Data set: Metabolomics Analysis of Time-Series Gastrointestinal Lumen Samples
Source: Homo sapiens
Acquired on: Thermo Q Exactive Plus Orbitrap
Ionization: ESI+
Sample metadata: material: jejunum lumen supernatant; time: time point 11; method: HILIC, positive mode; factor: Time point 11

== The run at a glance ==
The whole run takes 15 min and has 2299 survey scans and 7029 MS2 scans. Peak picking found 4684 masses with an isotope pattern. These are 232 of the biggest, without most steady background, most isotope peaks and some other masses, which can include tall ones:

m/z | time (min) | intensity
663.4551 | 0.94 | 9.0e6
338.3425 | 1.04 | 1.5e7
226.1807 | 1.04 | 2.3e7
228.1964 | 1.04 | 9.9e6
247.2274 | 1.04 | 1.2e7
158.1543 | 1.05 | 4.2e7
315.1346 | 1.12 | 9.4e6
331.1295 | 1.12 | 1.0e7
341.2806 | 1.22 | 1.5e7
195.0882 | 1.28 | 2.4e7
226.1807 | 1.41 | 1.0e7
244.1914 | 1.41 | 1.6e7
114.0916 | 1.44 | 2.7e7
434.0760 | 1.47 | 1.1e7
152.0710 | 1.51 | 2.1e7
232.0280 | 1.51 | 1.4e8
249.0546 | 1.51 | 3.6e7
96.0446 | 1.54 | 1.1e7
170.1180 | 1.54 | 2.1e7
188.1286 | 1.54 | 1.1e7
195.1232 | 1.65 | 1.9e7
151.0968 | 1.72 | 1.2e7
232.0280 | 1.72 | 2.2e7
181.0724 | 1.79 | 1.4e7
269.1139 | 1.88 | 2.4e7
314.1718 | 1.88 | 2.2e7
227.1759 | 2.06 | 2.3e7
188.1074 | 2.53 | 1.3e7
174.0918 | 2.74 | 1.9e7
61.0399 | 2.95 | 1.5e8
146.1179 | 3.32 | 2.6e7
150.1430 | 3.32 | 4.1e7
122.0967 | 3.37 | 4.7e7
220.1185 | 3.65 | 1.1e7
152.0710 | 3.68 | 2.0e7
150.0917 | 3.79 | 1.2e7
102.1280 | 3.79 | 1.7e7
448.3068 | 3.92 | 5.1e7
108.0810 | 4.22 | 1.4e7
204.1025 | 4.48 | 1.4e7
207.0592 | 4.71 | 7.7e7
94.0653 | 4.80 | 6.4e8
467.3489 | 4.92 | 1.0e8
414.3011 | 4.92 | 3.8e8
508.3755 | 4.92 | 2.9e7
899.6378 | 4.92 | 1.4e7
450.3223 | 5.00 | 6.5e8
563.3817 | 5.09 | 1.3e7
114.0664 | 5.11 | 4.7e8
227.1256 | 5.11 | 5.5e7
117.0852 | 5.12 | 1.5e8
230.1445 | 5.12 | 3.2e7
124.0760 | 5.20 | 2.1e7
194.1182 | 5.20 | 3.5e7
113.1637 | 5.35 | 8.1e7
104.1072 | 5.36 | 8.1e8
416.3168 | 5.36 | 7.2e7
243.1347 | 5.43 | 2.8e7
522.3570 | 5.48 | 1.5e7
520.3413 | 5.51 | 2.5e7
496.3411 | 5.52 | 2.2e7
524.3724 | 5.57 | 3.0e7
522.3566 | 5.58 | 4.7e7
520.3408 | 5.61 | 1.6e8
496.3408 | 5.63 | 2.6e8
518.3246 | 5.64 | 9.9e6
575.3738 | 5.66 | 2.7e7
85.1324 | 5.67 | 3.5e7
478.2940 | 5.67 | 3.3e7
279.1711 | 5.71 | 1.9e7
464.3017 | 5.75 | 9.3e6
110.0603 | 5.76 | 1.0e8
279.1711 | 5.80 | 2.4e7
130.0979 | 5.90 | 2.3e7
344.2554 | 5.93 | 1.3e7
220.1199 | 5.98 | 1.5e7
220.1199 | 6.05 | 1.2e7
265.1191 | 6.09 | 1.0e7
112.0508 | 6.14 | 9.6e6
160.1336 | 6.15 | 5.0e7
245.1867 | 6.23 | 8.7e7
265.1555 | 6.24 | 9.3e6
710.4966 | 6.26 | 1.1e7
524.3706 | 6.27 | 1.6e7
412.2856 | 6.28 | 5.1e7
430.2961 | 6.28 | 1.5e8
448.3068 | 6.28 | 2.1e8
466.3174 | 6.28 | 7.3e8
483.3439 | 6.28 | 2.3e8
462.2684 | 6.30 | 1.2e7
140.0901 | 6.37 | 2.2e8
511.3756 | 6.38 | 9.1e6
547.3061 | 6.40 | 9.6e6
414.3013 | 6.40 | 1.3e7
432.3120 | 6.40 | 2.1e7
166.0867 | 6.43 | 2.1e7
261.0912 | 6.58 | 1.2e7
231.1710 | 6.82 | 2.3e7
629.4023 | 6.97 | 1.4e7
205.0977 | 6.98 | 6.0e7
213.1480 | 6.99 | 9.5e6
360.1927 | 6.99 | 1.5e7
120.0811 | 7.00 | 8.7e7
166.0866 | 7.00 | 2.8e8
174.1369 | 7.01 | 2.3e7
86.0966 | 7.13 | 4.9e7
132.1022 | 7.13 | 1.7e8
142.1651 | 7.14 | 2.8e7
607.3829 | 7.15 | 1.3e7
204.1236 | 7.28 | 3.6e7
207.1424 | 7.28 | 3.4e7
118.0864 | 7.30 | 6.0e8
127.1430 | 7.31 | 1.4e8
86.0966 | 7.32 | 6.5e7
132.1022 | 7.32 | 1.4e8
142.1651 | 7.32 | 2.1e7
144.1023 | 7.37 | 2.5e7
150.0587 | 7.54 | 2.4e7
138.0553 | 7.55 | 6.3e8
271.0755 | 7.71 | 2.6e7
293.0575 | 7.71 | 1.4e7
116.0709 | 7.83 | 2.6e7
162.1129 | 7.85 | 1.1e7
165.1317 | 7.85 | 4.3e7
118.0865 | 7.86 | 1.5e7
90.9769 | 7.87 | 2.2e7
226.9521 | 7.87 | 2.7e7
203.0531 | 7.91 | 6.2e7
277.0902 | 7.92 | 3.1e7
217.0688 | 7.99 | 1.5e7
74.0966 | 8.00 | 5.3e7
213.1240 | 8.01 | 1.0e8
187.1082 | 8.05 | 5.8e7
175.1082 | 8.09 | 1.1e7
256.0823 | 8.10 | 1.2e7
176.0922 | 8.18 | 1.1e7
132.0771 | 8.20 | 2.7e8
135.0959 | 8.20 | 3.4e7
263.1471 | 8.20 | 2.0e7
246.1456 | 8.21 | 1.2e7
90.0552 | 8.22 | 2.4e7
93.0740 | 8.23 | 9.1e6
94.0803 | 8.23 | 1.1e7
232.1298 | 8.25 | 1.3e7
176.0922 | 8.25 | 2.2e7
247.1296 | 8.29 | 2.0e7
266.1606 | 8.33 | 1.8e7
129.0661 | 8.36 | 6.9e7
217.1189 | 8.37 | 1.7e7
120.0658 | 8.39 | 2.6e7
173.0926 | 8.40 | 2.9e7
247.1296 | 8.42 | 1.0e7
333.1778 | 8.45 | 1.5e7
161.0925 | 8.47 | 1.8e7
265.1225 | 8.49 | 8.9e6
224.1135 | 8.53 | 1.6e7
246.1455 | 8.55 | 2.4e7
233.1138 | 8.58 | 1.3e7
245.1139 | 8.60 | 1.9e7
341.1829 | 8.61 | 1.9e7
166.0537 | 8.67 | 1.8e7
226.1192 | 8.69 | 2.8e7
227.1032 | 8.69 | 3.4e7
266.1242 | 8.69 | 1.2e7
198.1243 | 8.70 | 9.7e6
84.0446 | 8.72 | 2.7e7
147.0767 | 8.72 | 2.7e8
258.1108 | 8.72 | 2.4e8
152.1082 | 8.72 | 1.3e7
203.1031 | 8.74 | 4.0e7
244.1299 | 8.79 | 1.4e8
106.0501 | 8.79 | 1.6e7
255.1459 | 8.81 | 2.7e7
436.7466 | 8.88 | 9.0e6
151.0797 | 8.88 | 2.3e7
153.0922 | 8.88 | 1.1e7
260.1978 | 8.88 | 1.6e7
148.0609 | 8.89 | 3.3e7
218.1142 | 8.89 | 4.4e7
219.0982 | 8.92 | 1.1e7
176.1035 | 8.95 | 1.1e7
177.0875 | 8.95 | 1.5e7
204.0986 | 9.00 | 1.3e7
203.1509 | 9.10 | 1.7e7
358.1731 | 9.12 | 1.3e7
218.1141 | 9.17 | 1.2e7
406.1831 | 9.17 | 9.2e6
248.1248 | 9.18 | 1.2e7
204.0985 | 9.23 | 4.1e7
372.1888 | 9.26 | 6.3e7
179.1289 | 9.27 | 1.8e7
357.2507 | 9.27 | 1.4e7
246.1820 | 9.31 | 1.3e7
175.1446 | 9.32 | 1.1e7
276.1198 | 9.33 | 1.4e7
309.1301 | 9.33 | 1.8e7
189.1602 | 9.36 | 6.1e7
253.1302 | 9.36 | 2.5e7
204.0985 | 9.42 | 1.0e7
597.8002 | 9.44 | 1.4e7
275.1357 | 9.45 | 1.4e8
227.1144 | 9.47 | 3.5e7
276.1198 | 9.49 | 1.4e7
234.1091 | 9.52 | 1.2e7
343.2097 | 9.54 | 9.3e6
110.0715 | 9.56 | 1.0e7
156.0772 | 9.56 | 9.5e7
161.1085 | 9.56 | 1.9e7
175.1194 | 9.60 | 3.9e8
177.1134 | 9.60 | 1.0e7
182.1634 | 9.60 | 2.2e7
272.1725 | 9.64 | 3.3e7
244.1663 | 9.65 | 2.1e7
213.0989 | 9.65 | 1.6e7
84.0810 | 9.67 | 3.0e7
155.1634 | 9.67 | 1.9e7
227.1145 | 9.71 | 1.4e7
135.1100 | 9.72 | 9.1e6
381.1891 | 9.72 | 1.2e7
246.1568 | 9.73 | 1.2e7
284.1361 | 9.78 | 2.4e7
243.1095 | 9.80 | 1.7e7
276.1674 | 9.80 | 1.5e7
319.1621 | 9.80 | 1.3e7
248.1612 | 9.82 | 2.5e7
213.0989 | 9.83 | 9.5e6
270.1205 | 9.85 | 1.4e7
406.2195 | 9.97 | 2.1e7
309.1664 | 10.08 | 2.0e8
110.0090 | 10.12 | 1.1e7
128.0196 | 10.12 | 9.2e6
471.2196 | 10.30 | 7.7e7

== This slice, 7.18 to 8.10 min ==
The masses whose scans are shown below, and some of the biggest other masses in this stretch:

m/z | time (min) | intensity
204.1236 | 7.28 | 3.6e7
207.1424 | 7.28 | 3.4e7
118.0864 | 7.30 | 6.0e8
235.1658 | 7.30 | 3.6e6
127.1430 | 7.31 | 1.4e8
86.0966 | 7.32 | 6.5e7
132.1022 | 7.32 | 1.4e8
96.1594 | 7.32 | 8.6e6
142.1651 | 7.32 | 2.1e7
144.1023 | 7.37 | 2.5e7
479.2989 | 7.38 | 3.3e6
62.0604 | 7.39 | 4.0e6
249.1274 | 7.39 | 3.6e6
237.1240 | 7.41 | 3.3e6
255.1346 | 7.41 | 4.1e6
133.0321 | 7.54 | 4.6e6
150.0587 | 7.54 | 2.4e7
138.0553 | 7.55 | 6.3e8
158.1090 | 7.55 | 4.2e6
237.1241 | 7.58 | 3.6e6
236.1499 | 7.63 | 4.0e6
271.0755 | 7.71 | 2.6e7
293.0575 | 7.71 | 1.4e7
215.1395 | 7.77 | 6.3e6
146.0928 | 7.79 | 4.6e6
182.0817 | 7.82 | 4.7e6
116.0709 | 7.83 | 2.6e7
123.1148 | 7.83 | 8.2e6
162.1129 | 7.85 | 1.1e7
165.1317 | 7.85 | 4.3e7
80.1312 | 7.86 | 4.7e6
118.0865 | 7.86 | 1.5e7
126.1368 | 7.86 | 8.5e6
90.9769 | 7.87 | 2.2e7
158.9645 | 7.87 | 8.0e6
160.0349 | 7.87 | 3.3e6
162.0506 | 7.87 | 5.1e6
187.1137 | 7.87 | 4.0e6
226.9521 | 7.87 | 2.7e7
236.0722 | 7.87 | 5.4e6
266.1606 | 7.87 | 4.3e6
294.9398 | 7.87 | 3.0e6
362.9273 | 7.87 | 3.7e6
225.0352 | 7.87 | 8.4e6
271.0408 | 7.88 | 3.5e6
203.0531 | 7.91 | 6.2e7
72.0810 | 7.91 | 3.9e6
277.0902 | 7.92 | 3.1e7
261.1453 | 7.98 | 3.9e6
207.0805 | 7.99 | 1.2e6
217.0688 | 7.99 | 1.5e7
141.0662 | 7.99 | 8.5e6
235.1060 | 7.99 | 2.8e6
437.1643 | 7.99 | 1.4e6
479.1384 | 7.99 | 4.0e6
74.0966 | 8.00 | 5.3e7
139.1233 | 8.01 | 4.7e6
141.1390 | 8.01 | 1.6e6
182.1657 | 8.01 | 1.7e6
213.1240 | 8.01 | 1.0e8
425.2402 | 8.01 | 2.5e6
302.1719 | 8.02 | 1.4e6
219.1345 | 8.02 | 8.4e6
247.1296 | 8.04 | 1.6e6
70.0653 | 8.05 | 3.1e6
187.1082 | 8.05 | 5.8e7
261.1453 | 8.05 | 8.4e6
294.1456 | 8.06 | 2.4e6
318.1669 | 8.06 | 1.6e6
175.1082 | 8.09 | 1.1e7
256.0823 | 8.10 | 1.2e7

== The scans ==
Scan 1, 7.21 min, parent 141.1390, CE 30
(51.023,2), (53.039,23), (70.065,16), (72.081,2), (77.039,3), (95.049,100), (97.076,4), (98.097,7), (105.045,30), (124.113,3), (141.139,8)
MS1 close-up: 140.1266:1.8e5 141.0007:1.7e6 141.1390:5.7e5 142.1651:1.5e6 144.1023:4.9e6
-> C8H17N2+; most likely C8H16N2 as [M+H]+. No structure assigned. Much of the strong signal is not assigned to this ion. The spectrum may be mixed.

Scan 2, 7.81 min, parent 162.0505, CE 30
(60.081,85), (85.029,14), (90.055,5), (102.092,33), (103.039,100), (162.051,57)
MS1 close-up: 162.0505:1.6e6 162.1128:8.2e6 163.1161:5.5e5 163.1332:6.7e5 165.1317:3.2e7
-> Fragments with one fitting formula: 103.039 C4H7O3+. The spectrum may be mixed.

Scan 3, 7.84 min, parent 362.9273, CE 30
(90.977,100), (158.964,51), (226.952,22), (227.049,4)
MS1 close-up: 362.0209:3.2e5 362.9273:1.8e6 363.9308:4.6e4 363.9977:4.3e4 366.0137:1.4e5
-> Likely salt cluster ion. Confidence 0.80.

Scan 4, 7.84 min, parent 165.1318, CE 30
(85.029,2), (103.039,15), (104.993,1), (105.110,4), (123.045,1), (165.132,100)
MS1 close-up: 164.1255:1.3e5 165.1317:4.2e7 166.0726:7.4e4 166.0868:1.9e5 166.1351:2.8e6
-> Precursor loses C2H4O2 to 105.110.

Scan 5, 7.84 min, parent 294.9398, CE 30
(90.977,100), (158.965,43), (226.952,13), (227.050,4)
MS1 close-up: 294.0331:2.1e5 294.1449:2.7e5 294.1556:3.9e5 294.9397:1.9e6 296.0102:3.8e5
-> Likely salt cluster ion. Confidence 0.80.

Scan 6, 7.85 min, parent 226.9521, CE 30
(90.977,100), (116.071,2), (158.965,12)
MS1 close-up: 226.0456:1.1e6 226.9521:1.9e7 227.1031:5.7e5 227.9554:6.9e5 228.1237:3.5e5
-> Likely salt cluster ion. Confidence 0.97.

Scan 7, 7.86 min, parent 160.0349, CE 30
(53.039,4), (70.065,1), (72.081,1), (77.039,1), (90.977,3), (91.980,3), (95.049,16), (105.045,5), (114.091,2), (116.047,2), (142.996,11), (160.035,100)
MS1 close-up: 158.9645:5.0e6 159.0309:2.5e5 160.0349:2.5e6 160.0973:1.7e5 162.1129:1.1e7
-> No annotation.

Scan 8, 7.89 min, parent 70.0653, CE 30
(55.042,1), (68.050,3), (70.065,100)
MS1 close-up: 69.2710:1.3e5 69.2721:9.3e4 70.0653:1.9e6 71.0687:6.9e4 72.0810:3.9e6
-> Ion formula C4H8N+; adduct and structure open.

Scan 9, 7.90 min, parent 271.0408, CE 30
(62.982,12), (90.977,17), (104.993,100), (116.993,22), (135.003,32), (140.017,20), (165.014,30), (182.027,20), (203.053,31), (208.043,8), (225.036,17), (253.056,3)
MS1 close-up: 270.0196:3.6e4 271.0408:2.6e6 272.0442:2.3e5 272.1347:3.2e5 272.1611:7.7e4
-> Precursor loses CH2O2 to 225.036, C6H12O6 to 90.977.

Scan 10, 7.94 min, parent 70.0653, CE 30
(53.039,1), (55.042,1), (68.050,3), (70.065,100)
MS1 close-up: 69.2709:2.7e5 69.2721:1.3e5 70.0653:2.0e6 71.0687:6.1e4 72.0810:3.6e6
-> Ion formula C4H8N+; adduct and structure open.

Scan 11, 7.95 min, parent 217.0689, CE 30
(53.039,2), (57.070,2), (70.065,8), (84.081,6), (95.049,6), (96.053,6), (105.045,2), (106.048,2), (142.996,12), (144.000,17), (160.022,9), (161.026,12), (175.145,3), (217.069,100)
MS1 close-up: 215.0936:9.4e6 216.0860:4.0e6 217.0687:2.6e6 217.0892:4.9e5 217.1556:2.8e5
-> Fragments with one fitting formula: 105.045 C6H5N2+, 70.065 C4H8N+, 57.070 C4H9+, 53.039 C4H5+.

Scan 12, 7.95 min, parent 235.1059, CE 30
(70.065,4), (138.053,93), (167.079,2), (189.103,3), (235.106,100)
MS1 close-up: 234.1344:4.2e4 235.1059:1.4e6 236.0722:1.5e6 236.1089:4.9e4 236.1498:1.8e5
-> Tentatively Pro-Pro, O=C(O)C1CCCN1C(=O)C1CCCN1 or a related isomer (C10H16N2O3, [M+Na]+). This ion alone may not settle the call. Confidence 0.56.
Annotated peaks: 235.106 = precursor; 138.053 = C5H9NNaO2+ (loss of C5H7NO); 70.065 = C4H8N+

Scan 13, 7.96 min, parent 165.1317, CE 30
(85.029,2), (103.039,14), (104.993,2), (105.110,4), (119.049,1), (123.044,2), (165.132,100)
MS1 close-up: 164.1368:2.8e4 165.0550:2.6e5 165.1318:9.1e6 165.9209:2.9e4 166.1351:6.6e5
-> Precursor loses C2H4O2 to 105.110.

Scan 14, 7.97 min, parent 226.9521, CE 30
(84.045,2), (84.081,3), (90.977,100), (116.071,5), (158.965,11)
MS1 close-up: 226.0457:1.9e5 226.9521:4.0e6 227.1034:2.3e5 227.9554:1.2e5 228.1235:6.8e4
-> Likely salt cluster ion. Confidence 0.80.

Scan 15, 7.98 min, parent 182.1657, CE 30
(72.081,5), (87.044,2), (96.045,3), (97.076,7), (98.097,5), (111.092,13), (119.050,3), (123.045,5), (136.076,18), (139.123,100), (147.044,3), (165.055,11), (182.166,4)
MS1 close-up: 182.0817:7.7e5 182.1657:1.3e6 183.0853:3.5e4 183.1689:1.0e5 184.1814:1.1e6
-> C10H20N3+; most likely C10H19N3 as [M+H]+. No structure assigned. Confidence 0.79.
Annotated peaks: 182.166 = precursor; 139.123 = C8H15N2+ (loss of C2H5N); 111.092 = C6H11N2+ (loss of C4H9N); 98.097 = C6H12N+ (loss of C4H8N2); 97.076 = C5H9N2+ (loss of C5H11N); 72.081 = C4H10N+

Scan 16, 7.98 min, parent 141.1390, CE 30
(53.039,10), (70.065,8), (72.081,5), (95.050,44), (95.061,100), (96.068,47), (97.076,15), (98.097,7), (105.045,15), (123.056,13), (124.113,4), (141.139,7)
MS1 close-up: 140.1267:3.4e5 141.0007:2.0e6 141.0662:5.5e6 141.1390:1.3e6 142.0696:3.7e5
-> C8H17N2+; most likely C8H16N2 as [M+H]+. No structure assigned. The spectrum may be mixed.

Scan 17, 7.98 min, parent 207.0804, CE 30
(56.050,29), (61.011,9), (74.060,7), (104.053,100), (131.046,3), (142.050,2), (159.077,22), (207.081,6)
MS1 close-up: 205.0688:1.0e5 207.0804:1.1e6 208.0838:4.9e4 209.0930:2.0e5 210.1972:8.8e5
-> [M+H]+ of C7H14N2O3S; probably Methionylglycine, CSCCC(N)C(=O)NCC(=O)O or a near isomer. Confidence 0.76.
Annotated peaks: 207.081 = precursor; 159.077 = C6H11N2O3+ (loss of CH4S); 104.053 = C4H10NS+; 74.060 = C3H8NO+; 61.011 = C2H5S+; 56.050 = C3H6N+

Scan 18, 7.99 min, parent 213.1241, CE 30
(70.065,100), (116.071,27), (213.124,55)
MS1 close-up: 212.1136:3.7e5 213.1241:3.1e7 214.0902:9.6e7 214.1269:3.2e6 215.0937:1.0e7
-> Elutes with scan 12, and the two masses fit one molecule, C10H16N2O3, as [M+Na]+ there and [M+H]+ here. Tentatively Pro-Pro, O=C(O)C1CCCN1C(=O)C1CCCN1 or a related isomer (C10H16N2O3, [M+H]+). Confidence 0.61.
Annotated peaks: 213.124 = precursor; 116.071 = C5H10NO2+ (loss of C5H7NO); 70.065 = C4H8N+

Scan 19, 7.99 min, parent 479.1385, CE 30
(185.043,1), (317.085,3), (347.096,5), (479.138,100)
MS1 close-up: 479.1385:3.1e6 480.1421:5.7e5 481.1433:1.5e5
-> C17H28NaO14+; most likely C17H28O14 as [M+Na]+. No structure assigned. Confidence 0.89.
Annotated peaks: 479.138 = precursor; 347.096 = C12H20NaO10+; 317.085 = C11H18NaO9+; 185.043 = C6H10NaO5+

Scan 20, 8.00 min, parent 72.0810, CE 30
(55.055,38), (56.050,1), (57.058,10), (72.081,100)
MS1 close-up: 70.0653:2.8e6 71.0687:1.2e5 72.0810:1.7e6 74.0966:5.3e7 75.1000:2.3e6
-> Ion formula C4H10N+; adduct and structure open. Possibly formed in the source. Confidence 1.00.
Annotated peaks: 72.081 = precursor; 55.055 = C4H7+ (loss of NH3)

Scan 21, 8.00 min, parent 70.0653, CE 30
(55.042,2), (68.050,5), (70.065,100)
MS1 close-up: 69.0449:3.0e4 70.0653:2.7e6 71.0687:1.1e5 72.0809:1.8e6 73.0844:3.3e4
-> Ion formula C4H8N+; adduct and structure open.

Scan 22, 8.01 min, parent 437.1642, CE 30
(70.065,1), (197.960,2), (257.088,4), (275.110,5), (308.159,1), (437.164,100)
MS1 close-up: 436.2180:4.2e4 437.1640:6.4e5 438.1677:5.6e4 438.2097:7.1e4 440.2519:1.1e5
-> Precursor loses C6H10O5 to 275.110. Fragments with one fitting formula: 70.065 C4H8N+.

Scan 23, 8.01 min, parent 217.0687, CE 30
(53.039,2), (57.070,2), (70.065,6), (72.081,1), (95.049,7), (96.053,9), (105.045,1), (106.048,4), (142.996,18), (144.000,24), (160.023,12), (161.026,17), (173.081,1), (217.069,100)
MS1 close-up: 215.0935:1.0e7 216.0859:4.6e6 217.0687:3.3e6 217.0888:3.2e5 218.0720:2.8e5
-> Fragments with one fitting formula: 105.045 C6H5N2+, 70.065 C4H8N+, 57.070 C4H9+, 53.039 C4H5+.

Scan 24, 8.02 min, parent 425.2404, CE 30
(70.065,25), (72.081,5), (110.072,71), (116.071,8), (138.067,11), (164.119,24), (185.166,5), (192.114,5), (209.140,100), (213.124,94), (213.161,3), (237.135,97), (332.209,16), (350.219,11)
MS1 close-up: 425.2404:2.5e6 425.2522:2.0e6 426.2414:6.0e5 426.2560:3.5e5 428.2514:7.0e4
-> Elutes with scan 12, and together they fit one molecule, C10H16N2O3, as [M+Na]+ there and [2M+H]+ here. Tentatively Pro-Pro, O=C(O)C1CCCN1C(=O)C1CCCN1 or a related isomer (C10H16N2O3, [2M+H]+). Confidence 0.52. Likely class: Carboxylic acids and derivatives. This ion alone may not settle the call.
Annotated peaks: 237.135 = C11H17N4O2+; 213.124 = C10H17N2O3+; 209.140 = C10H17N4O+; 192.114 = C10H14N3O+; 185.166 = C10H21N2O+; 164.119 = C9H14N3+; 138.067 = C6H8N3O+; 116.071 = C5H10NO2+; 110.072 = C5H8N3+; 72.081 = C4H10N+; 70.065 = C4H8N+

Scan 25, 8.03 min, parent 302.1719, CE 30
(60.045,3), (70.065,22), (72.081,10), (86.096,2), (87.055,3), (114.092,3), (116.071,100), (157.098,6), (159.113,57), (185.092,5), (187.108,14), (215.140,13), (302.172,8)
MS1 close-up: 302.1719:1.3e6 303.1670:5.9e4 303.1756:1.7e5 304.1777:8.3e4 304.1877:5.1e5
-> [M+H]+ of C13H23N3O5; probably Ser-Val-Pro, CC(C)C(NC(=O)C(N)CO)C(=O)N1CCCC1C(=O)O or a near isomer. Confidence 0.72.
Annotated peaks: 302.172 = precursor; 215.140 = C10H19N2O3+ (loss of C3H5NO2); 187.108 = C8H15N2O3+; 185.092 = C8H13N2O3+; 159.113 = C7H15N2O2+; 157.098 = C7H13N2O2+; 116.071 = C5H10NO2+; 72.081 = C4H10N+; 70.065 = C4H8N+

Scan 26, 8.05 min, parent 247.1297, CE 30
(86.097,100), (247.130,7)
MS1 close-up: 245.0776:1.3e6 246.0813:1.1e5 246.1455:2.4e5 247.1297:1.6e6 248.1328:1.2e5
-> Tentative composition C10H19N2O5+. Confidence 0.59. Likely class: Carboxylic acids and derivatives.
Structure candidates for C10H18N2O5 [M+H]+, most likely first: Ile-Asp, CCC(C)C(N)C(=O)NC(CC(=O)O)C(=O)O 35%; Leu-Asp, CC(C)CC(N)C(=O)NC(CC(=O)O)C(=O)O 6%; not listed 59%
Annotated peaks: 247.130 = precursor; 86.097 = C5H12N+

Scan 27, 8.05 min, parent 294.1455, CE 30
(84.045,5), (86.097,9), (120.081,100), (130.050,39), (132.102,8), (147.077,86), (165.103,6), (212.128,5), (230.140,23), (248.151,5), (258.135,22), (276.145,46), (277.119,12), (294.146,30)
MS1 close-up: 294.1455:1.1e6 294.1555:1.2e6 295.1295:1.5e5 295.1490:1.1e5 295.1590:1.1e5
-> Tentatively Phe-Gln, NC(=O)CCC(NC(=O)C(N)Cc1ccccc1)C(=O)O or a related isomer (C14H19N3O4, [M+H]+). Confidence 0.62. The spectrum may be mixed.
Annotated peaks: 294.146 = precursor; 277.119 = C14H17N2O4+ (loss of NH3); 212.128 = C11H18NO3+ (loss of C3H2N2O); 165.103 = C9H13N2O+; 147.077 = C5H11N2O3+; 132.102 = C6H14NO2+; 130.050 = C5H8NO3+; 120.081 = C8H10N+; 86.097 = C5H12N+; 84.045 = C4H6NO+

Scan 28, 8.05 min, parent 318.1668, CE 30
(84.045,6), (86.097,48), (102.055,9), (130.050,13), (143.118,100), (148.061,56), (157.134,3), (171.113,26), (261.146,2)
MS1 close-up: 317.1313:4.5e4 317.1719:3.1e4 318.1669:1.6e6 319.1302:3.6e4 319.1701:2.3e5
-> Tentatively Ala-Val-Glu, CC(N)C(=O)NC(C(=O)NC(CCC(=O)O)C(=O)O)C(C)C or a related isomer (C13H23N3O6, [M+H]+). Confidence 0.51.
Structure candidates for C13H23N3O6 [M+H]+, most likely first: Ala-Val-Glu, CC(N)C(=O)NC(C(=O)NC(CCC(=O)O)C(=O)O)C(C)C 28%; not listed 72%
Annotated peaks: 171.113 = C8H15N2O2+; 148.061 = C5H10NO4+; 143.118 = C7H15N2O+; 130.050 = C5H8NO3+; 102.055 = C4H8NO2+; 86.097 = C5H12N+; 84.045 = C4H6NO+

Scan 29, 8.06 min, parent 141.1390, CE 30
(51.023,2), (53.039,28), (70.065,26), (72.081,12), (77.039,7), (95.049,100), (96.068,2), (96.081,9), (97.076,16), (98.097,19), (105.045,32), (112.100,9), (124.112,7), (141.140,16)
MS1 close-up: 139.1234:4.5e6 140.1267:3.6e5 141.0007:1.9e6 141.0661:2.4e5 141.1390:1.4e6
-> C8H17N2+; most likely C8H16N2 as [M+H]+. No structure assigned. The spectrum may be mixed.

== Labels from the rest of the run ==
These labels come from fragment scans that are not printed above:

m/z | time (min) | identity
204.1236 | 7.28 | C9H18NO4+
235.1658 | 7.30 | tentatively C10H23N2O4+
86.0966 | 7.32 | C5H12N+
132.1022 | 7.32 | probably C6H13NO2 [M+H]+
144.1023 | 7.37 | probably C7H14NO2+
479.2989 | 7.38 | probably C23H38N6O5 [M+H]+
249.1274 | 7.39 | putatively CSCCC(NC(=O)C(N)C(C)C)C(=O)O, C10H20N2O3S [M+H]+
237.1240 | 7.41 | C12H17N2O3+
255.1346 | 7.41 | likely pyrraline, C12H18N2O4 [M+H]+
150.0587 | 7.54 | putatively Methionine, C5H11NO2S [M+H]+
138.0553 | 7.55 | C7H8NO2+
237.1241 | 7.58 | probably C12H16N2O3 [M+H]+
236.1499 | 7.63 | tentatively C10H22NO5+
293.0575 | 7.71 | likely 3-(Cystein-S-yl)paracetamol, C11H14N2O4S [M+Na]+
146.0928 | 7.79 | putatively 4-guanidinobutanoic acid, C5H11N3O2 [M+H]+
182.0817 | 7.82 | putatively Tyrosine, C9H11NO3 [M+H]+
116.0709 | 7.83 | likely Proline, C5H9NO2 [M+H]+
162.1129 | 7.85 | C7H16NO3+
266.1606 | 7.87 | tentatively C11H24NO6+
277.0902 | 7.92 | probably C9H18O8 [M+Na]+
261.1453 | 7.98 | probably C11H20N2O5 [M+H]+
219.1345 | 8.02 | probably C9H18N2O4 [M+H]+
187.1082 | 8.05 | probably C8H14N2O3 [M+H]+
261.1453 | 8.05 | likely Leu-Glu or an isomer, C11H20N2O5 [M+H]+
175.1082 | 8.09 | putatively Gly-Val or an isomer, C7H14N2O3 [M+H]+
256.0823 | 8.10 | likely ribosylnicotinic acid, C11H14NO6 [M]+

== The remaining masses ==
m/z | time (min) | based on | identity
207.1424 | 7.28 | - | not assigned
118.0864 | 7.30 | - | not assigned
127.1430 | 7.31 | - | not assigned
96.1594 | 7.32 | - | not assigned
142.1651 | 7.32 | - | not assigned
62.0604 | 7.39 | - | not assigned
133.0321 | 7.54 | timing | probably [M+H-NH3]+ of the molecule that gives 150.0587 (putatively Methionine)
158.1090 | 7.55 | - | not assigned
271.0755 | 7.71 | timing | probably [M+H]+ of the molecule that gives 293.0575 (likely 3-(Cystein-S-yl)paracetamol)
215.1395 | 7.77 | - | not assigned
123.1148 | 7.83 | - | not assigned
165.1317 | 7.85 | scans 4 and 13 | not assigned
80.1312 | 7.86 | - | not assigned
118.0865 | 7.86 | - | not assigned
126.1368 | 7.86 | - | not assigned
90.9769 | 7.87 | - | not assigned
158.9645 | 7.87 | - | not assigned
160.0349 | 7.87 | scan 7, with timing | probably [M+2Na-H]+ of the molecule that gives 116.0709 (likely Proline)
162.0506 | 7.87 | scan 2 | not assigned
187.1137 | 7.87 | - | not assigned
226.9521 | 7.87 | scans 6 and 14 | probably a salt cluster ion
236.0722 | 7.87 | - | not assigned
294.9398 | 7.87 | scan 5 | probably a salt cluster ion
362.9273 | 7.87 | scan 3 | probably a salt cluster ion
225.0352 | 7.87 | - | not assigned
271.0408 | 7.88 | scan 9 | not assigned
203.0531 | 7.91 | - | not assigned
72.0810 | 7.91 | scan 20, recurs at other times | C4H10N+ (perhaps background, or a peak's tail)
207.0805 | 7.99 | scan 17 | likely Methionylglycine or an isomer, C7H14N2O3S [M+H]+
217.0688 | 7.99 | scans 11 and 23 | not assigned
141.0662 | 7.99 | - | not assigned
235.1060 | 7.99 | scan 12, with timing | probably [M+Na]+ of the molecule that gives 213.1240 (tentatively Pro-Pro or an isomer)
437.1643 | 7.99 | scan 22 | not assigned
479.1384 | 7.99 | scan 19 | probably C17H28O14 [M+Na]+
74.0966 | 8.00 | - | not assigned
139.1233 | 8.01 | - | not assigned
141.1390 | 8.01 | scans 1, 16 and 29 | probably C8H16N2 [M+H]+ (the spectrum may be mixed)
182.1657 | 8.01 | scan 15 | probably C10H19N3 [M+H]+
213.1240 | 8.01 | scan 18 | tentatively Pro-Pro or an isomer, C10H16N2O3 [M+H]+
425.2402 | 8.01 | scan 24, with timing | probably [2M+H]+ of the molecule that gives 213.1240 (tentatively Pro-Pro or an isomer)
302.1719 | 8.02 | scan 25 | likely Ser-Val-Pro or an isomer, C13H23N3O5 [M+H]+
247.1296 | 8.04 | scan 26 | tentatively C10H19N2O5+
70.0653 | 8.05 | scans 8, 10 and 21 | probably C4H8N+
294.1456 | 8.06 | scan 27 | tentatively Phe-Gln or an isomer, C14H19N3O4 [M+H]+ (the spectrum may be mixed)
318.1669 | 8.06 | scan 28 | tentatively Ala-Val-Glu or an isomer, C13H23N3O6 [M+H]+

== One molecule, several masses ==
- At 7.54 min, 2 masses probably come from one molecule, putatively Methionine (C5H11NO2S): 150.0587 [M+H]+ and 133.0321 [M+H-NH3]+.
- At 7.71 min, 2 masses probably come from one molecule, likely 3-(Cystein-S-yl)paracetamol (C11H14N2O4S): 293.0575 [M+Na]+ and 271.0755 [M+H]+.
- At 7.83 min, 2 masses probably come from one molecule, likely Proline (C5H9NO2): 116.0709 [M+H]+ and 160.0349 [M+2Na-H]+.
- At 8.01 min, 3 masses probably come from one molecule, tentatively Pro-Pro or an isomer (C10H16N2O3): 213.1240 [M+H]+, 235.1060 [M+Na]+ and 425.2402 [2M+H]+.